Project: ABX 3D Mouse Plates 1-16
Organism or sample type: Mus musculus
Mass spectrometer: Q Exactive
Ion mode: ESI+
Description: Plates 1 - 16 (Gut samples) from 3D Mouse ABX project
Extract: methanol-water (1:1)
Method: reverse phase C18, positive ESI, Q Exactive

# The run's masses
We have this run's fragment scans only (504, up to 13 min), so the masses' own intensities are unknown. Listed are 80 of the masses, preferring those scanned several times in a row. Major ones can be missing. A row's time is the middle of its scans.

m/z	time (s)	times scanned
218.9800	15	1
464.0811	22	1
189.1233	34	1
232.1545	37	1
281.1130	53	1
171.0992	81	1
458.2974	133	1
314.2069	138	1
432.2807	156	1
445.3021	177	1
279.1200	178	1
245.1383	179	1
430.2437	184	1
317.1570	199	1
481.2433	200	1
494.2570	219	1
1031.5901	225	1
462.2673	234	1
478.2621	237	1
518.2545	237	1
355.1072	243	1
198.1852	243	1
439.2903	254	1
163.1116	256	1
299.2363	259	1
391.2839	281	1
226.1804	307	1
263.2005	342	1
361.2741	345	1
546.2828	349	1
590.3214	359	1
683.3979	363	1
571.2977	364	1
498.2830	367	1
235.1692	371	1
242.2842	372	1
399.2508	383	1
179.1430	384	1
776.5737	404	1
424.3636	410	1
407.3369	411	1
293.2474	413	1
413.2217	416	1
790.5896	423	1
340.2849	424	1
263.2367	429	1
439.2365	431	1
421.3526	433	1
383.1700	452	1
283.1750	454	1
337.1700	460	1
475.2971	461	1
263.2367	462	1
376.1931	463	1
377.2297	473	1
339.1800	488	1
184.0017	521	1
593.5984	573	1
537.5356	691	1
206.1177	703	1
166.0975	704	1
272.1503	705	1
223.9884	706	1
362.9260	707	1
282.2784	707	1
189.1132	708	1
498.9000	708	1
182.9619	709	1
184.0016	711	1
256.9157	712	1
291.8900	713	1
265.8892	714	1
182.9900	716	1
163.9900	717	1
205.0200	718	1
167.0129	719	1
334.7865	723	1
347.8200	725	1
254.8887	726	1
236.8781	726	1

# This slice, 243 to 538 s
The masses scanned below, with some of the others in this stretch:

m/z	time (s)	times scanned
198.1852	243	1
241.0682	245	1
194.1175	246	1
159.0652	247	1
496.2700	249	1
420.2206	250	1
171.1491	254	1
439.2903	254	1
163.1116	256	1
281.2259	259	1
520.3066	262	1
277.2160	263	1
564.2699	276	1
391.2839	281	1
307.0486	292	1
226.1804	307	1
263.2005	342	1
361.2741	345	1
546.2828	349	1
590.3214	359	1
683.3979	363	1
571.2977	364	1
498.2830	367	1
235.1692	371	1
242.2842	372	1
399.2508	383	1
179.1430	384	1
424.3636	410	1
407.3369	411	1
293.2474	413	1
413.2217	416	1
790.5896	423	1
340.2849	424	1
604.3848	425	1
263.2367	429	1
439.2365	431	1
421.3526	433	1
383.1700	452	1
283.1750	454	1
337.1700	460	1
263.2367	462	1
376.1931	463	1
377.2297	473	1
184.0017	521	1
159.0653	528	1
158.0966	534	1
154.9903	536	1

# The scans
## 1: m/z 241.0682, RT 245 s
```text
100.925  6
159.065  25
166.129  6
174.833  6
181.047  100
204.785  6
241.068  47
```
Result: Tentatively triacetin, CC(=O)OCC(COC(C)=O)OC(C)=O (C9H14O6, [M+Na]+). Confidence 0.55.
Peaks: 241.068 C9H14NaO6+ precursor | 181.047 C7H10NaO4+ (C2H4O2 lost) | 159.065 C7H11O4+ (C2H3NaO2 lost)
Ranked candidates for C9H14O6 [M+Na]+: 55% triacetin, CC(=O)OCC(COC(C)=O)OC(C)=O | 4% dimethyl 3-acetyloxypentanedioate, COC(=O)CC(CC(=O)OC)OC(C)=O | 41% not listed

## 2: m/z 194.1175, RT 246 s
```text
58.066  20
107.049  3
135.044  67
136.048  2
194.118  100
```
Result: Tentatively (4-carboxyphenyl)methyl-trimethylazanium, C[N+](C)(C)Cc1ccc(C(=O)O)cc1 (C11H16NO2, [M]+). Confidence 0.58.
Peaks: 194.118 C11H16NO2+ precursor | 135.044 C8H7O2+ (C3H9N lost) | 107.049 C7H7O+ (C4H9NO lost) | 58.066 C3H8N+ (C8H8O2 lost)
Ranked candidates for C11H16NO2 [M]+: 58% (4-carboxyphenyl)methyl-trimethylazanium, C[N+](C)(C)Cc1ccc(C(=O)O)cc1 | 6% (3-carboxyphenyl)methyl-trimethylazanium, C[N+](C)(C)Cc1cccc(C(=O)O)c1 | 36% not listed

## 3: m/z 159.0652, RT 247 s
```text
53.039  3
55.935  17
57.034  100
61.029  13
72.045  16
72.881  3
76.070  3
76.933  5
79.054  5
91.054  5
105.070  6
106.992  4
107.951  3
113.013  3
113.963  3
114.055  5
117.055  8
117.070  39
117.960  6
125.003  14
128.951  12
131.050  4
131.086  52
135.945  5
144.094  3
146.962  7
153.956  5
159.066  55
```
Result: Composition C7H11O4+; not identified further. Possibly formed in the source.

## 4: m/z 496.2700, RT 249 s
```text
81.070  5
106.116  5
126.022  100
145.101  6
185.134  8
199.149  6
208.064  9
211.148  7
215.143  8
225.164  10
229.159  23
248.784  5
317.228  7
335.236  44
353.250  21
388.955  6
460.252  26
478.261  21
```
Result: [M+H-H2O]+ of C26H43NO7S; probably CC(CCC(=O)NCCS(=O)(=O)O)C1CCC2C3C(O)CC4CC(=O)CCC4(C)C3CC(O)C12C or a near isomer. Confidence 0.81.
Peaks: 478.261 C26H40NO5S+ (H2O lost) | 460.252 C26H38NO4S+ (2 H2O lost) | 353.250 C21H37O2S+ (C5H5NO4 lost) | 317.228 C24H29+ | 229.159 C16H21O+ | 225.164 C17H21+ | 215.143 C15H19O+ | 211.148 C16H19+ | 208.064 C7H14NO4S+ | 199.149 C15H19+ | 145.101 C11H13+ | 126.022 C2H8NO3S+ | 81.070 C6H9+
Ranked candidates: 19% CC(CCC(=O)NCCS(=O)(=O)O)C1CCC2C3C(O)CC4CC(=O)CCC4(C)C3CC(O)C12C as [M+H-H2O]+ | 11% CC(CCC(=O)NCCS(=O)(=O)O)C1CCC2C3CCC4CC(=O)CCC4(C)C3=CC(O)C12C as [M+H]+ (in silico) | 70% not listed

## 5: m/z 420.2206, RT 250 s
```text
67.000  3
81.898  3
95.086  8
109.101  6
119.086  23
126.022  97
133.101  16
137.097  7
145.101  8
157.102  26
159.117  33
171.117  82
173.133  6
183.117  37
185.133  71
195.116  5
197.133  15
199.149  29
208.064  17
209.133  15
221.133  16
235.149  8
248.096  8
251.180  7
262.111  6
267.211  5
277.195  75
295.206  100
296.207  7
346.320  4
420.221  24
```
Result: Candidate ion formulas, none certain: C23H34NO4S+ 0.87. Top candidate: [M+H]+ of C23H33NO4S. Under C23H34NO4S+: fragments: 295.206 C21H27O+, 277.195 C21H25+, 267.211 C20H27+, 262.111 C11H20NO4S+, 251.180 C19H23+, 248.096 C10H18NO4S+, 221.133 C17H17+, 209.133 C16H17+, 208.064 C7H14NO4S+, 199.149 C15H19+, 197.133 C15H17+, 195.116 C15H15+, 185.133 C14H17+, 183.117 C14H15+, 173.133 C13H17+, 171.117 C13H15+, 159.117 C12H15+, 157.102 C12H13+, 145.101 C11H13+, 137.097 C9H13O+, 133.101 C10H13+, 126.022 C2H8NO3S+, 119.086 C9H11+, 109.101 C8H13+, 95.086 C7H11+. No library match.

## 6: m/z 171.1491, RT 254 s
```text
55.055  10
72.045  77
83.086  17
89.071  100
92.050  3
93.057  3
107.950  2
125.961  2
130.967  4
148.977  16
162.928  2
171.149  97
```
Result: Likely formula C9H18N2O ([M+H]+, ion C9H19N2O+). Confidence 0.90.
Peaks: 171.149 C9H19N2O+ precursor | 89.071 C3H9N2O+ (C6H10 lost) | 83.086 C6H11+ (C3H8N2O lost) | 72.045 C3H6NO+ (C6H13N lost) | 55.055 C4H7+ (C5H12N2O lost)
Ranked candidates for C9H18N2O [M+H]+: 28% 3-Cyclohexyl-1,1-dimethylurea, CN(C)C(=O)NC1CCCCC1 | 72% not listed

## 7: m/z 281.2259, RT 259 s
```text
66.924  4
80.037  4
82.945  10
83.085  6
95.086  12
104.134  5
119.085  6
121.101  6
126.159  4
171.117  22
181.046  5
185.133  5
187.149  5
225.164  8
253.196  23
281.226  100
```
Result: Tentative composition C21H29+. Confidence 0.65.
Peaks: 281.226 C21H29+ precursor | 253.196 C19H25+ (C2H4 lost) | 225.164 C17H21+ (C4H8 lost) | 187.149 C14H19+ (C7H10 lost) | 185.133 C14H17+ (C7H12 lost) | 171.117 C13H15+ (C8H14 lost) | 121.101 C9H13+ (C12H16 lost) | 119.085 C9H11+ (C12H18 lost) | 95.086 C7H11+ (C14H18 lost) | 83.085 C6H11+ (C15H18 lost)

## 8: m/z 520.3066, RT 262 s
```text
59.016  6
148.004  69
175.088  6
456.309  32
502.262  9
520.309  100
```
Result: Tentative composition C27H47NNaO5S+. A better scan would help confirm this. Confidence 0.70.
Peaks: 520.309 C27H47NNaO5S+ precursor | 456.309 C26H43NNaO4+ (CH4OS lost)

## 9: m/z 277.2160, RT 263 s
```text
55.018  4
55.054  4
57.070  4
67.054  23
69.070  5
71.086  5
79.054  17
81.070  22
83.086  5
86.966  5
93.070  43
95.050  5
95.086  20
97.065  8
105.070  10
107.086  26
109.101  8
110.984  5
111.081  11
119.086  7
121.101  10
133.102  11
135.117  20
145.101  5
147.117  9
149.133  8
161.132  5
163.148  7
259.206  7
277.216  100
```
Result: A weak lead: FA 18:3;O, C18H30O3, [M+H-H2O]+. Confidence 0.50.
Peaks: 277.216 C18H29O2+ precursor | 259.206 C18H27O+ (H2O lost) | 163.148 C12H19+ (C6H10O2 lost) | 161.132 C12H17+ (C6H12O2 lost) | 149.133 C11H17+ (C7H12O2 lost) | 147.117 C11H15+ (C7H14O2 lost) | 145.101 C11H13+ (C7H16O2 lost) | 135.117 C10H15+ (C8H14O2 lost) | 133.102 C10H13+ (C8H16O2 lost) | 121.101 C9H13+ (C9H16O2 lost) | 119.086 C9H11+ (C9H18O2 lost) | 111.081 C7H11O+ (C11H18O lost) | 109.101 C8H13+ (C10H16O2 lost) | 107.086 C8H11+ (C10H18O2 lost) | 105.070 C8H9+ (C10H20O2 lost) | 97.065 C6H9O+ (C12H20O lost) | 95.086 C7H11+ (C11H18O2 lost) | 95.050 C6H7O+ (C12H22O lost) | 93.070 C7H9+ (C11H20O2 lost) | 83.086 C6H11+ (C12H18O2 lost) | 81.070 C6H9+ (C12H20O2 lost) | 79.054 C6H7+ (C12H22O2 lost) | 71.086 C5H11+ | 69.070 C5H9+ | 67.054 C5H7+ | 57.070 C4H9+ | 55.054 C4H7+ | 55.018 C3H3O+

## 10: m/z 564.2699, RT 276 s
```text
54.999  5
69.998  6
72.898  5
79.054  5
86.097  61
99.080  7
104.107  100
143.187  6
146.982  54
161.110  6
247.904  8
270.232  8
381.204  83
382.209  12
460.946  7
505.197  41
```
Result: A weak lead: PC 16:0;O, C24H48NO9P, [M+K]+. Confidence 0.72.
Peaks: 505.197 C21H39KO9P+ (C3H9N lost) | 104.107 C5H14NO+ | 99.080 C6H11O+ | 86.097 C5H12N+ | 79.054 C6H7+

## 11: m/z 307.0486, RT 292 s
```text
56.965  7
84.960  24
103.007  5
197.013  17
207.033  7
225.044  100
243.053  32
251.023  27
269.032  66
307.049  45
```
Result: Likely metal adduct ion. Confidence 0.87.

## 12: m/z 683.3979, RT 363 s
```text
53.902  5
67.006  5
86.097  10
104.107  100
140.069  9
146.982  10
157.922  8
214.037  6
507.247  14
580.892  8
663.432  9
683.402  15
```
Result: By mass alone: 104.107 C5H14NO+, 86.097 C5H12N+. No formula scored well. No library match.

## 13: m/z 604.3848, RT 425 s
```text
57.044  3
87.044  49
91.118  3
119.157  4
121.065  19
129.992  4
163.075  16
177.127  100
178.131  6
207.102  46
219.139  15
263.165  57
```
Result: Likely Cc1cc(CCC(=O)OCCOCCOCCOC(=O)CCc2cc(C)c(O)c(C(C)(C)C)c2)cc(C(C)(C)C)c1O (C34H50O8, [M+NH4]+). Confidence 0.85.
Peaks: 263.165 C16H23O3+ (*CCOC(=O)CCc1cc(C)c(O)c(C(C)(C)C)c1) | 207.102 C12H15O3+ | 177.127 C12H17O+ (*Cc1cc(C)c(O)c(C(C)(C)C)c1) | 163.075 C10H11O2+ | 121.065 C8H9O+ | 87.044 C4H7O2+
Ranked candidates for C34H50O8 [M+NH4]+: 85% Cc1cc(CCC(=O)OCCOCCOCCOC(=O)CCc2cc(C)c(O)c(C(C)(C)C)c2)cc(C(C)(C)C)c1O | 15% not listed

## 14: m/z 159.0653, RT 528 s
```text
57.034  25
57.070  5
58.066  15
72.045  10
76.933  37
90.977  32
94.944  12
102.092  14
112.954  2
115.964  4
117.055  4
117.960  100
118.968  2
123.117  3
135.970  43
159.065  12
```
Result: Tentative composition C7H11O4+.

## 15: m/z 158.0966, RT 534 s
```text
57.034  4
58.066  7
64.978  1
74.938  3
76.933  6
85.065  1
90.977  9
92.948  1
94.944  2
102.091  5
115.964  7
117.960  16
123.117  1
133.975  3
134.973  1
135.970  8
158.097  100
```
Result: Likely inorganic or metal-containing ion. A better scan would help confirm this. Confidence 0.78.

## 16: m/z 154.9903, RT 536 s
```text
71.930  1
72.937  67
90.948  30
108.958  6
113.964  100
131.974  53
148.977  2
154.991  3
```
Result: Likely inorganic or metal-containing ion. Confidence 0.80.

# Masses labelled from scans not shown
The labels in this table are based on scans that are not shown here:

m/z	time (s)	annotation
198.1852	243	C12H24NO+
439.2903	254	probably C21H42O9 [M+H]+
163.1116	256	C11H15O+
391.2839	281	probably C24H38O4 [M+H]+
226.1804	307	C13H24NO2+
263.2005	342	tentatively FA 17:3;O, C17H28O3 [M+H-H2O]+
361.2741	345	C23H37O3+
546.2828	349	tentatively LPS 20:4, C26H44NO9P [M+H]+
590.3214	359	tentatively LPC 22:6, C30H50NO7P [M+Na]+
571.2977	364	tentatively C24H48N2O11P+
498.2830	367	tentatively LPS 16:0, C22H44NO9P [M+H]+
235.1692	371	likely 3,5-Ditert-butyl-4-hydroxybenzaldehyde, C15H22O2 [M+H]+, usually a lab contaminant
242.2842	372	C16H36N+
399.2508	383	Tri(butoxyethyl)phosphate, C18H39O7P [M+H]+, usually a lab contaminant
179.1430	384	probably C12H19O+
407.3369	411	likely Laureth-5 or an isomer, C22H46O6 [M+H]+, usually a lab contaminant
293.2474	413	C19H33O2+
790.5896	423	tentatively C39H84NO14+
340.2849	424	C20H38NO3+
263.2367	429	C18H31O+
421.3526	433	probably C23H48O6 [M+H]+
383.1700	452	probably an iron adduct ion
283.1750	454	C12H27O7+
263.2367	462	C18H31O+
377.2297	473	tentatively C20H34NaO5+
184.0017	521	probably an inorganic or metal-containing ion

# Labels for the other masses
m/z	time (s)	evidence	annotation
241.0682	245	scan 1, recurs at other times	tentatively triacetin, C9H14O6 [M+Na]+ (perhaps background, or a peak's tail)
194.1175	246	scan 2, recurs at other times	tentatively (4-carboxyphenyl)methyl-trimethylazanium, C11H16NO2 [M]+, usually a lab contaminant (perhaps background, or a peak's tail)
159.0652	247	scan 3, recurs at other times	probably C7H11O4+ (perhaps background, or a peak's tail)
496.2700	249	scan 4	likely CC(CCC(=O)NCCS(=O)(=O)O)C1CCC2C3C(O)CC4CC(=O)CCC4(C)C3CC(O)C12C or an isomer, C26H43NO7S [M+H-H2O]+
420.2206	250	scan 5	unknown
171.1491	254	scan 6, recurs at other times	probably C9H18N2O [M+H]+ (perhaps background, or a peak's tail)
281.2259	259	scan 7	tentatively C21H29+
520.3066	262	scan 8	tentatively C27H47NNaO5S+
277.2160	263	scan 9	tentatively FA 18:3;O, C18H30O3 [M+H-H2O]+
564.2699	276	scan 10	tentatively PC 16:0;O, C24H48NO9P [M+K]+
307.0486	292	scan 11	probably a metal adduct ion
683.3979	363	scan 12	unknown
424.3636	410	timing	probably [M+NH4]+ of the molecule that gives 407.3369 (likely Laureth-5 or an isomer), usually a lab contaminant
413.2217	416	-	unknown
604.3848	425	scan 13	likely Cc1cc(CCC(=O)OCCOCCOCCOC(=O)CCc2cc(C)c(O)c(C(C)(C)C)c2)cc(C(C)(C)C)c1O, C34H50O8 [M+NH4]+, usually a lab contaminant
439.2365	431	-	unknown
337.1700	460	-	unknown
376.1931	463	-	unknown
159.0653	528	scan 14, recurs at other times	tentatively C7H11O4+ (perhaps background, or a peak's tail)
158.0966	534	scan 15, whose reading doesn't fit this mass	unknown
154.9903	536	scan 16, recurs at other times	probably an inorganic or metal-containing ion (perhaps background, or a peak's tail)

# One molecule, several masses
- At 411 s, 2 masses probably come from one molecule, likely Laureth-5 or an isomer (C22H46O6), usually a lab contaminant: 407.3369 [M+H]+ and 424.3636 [M+NH4]+.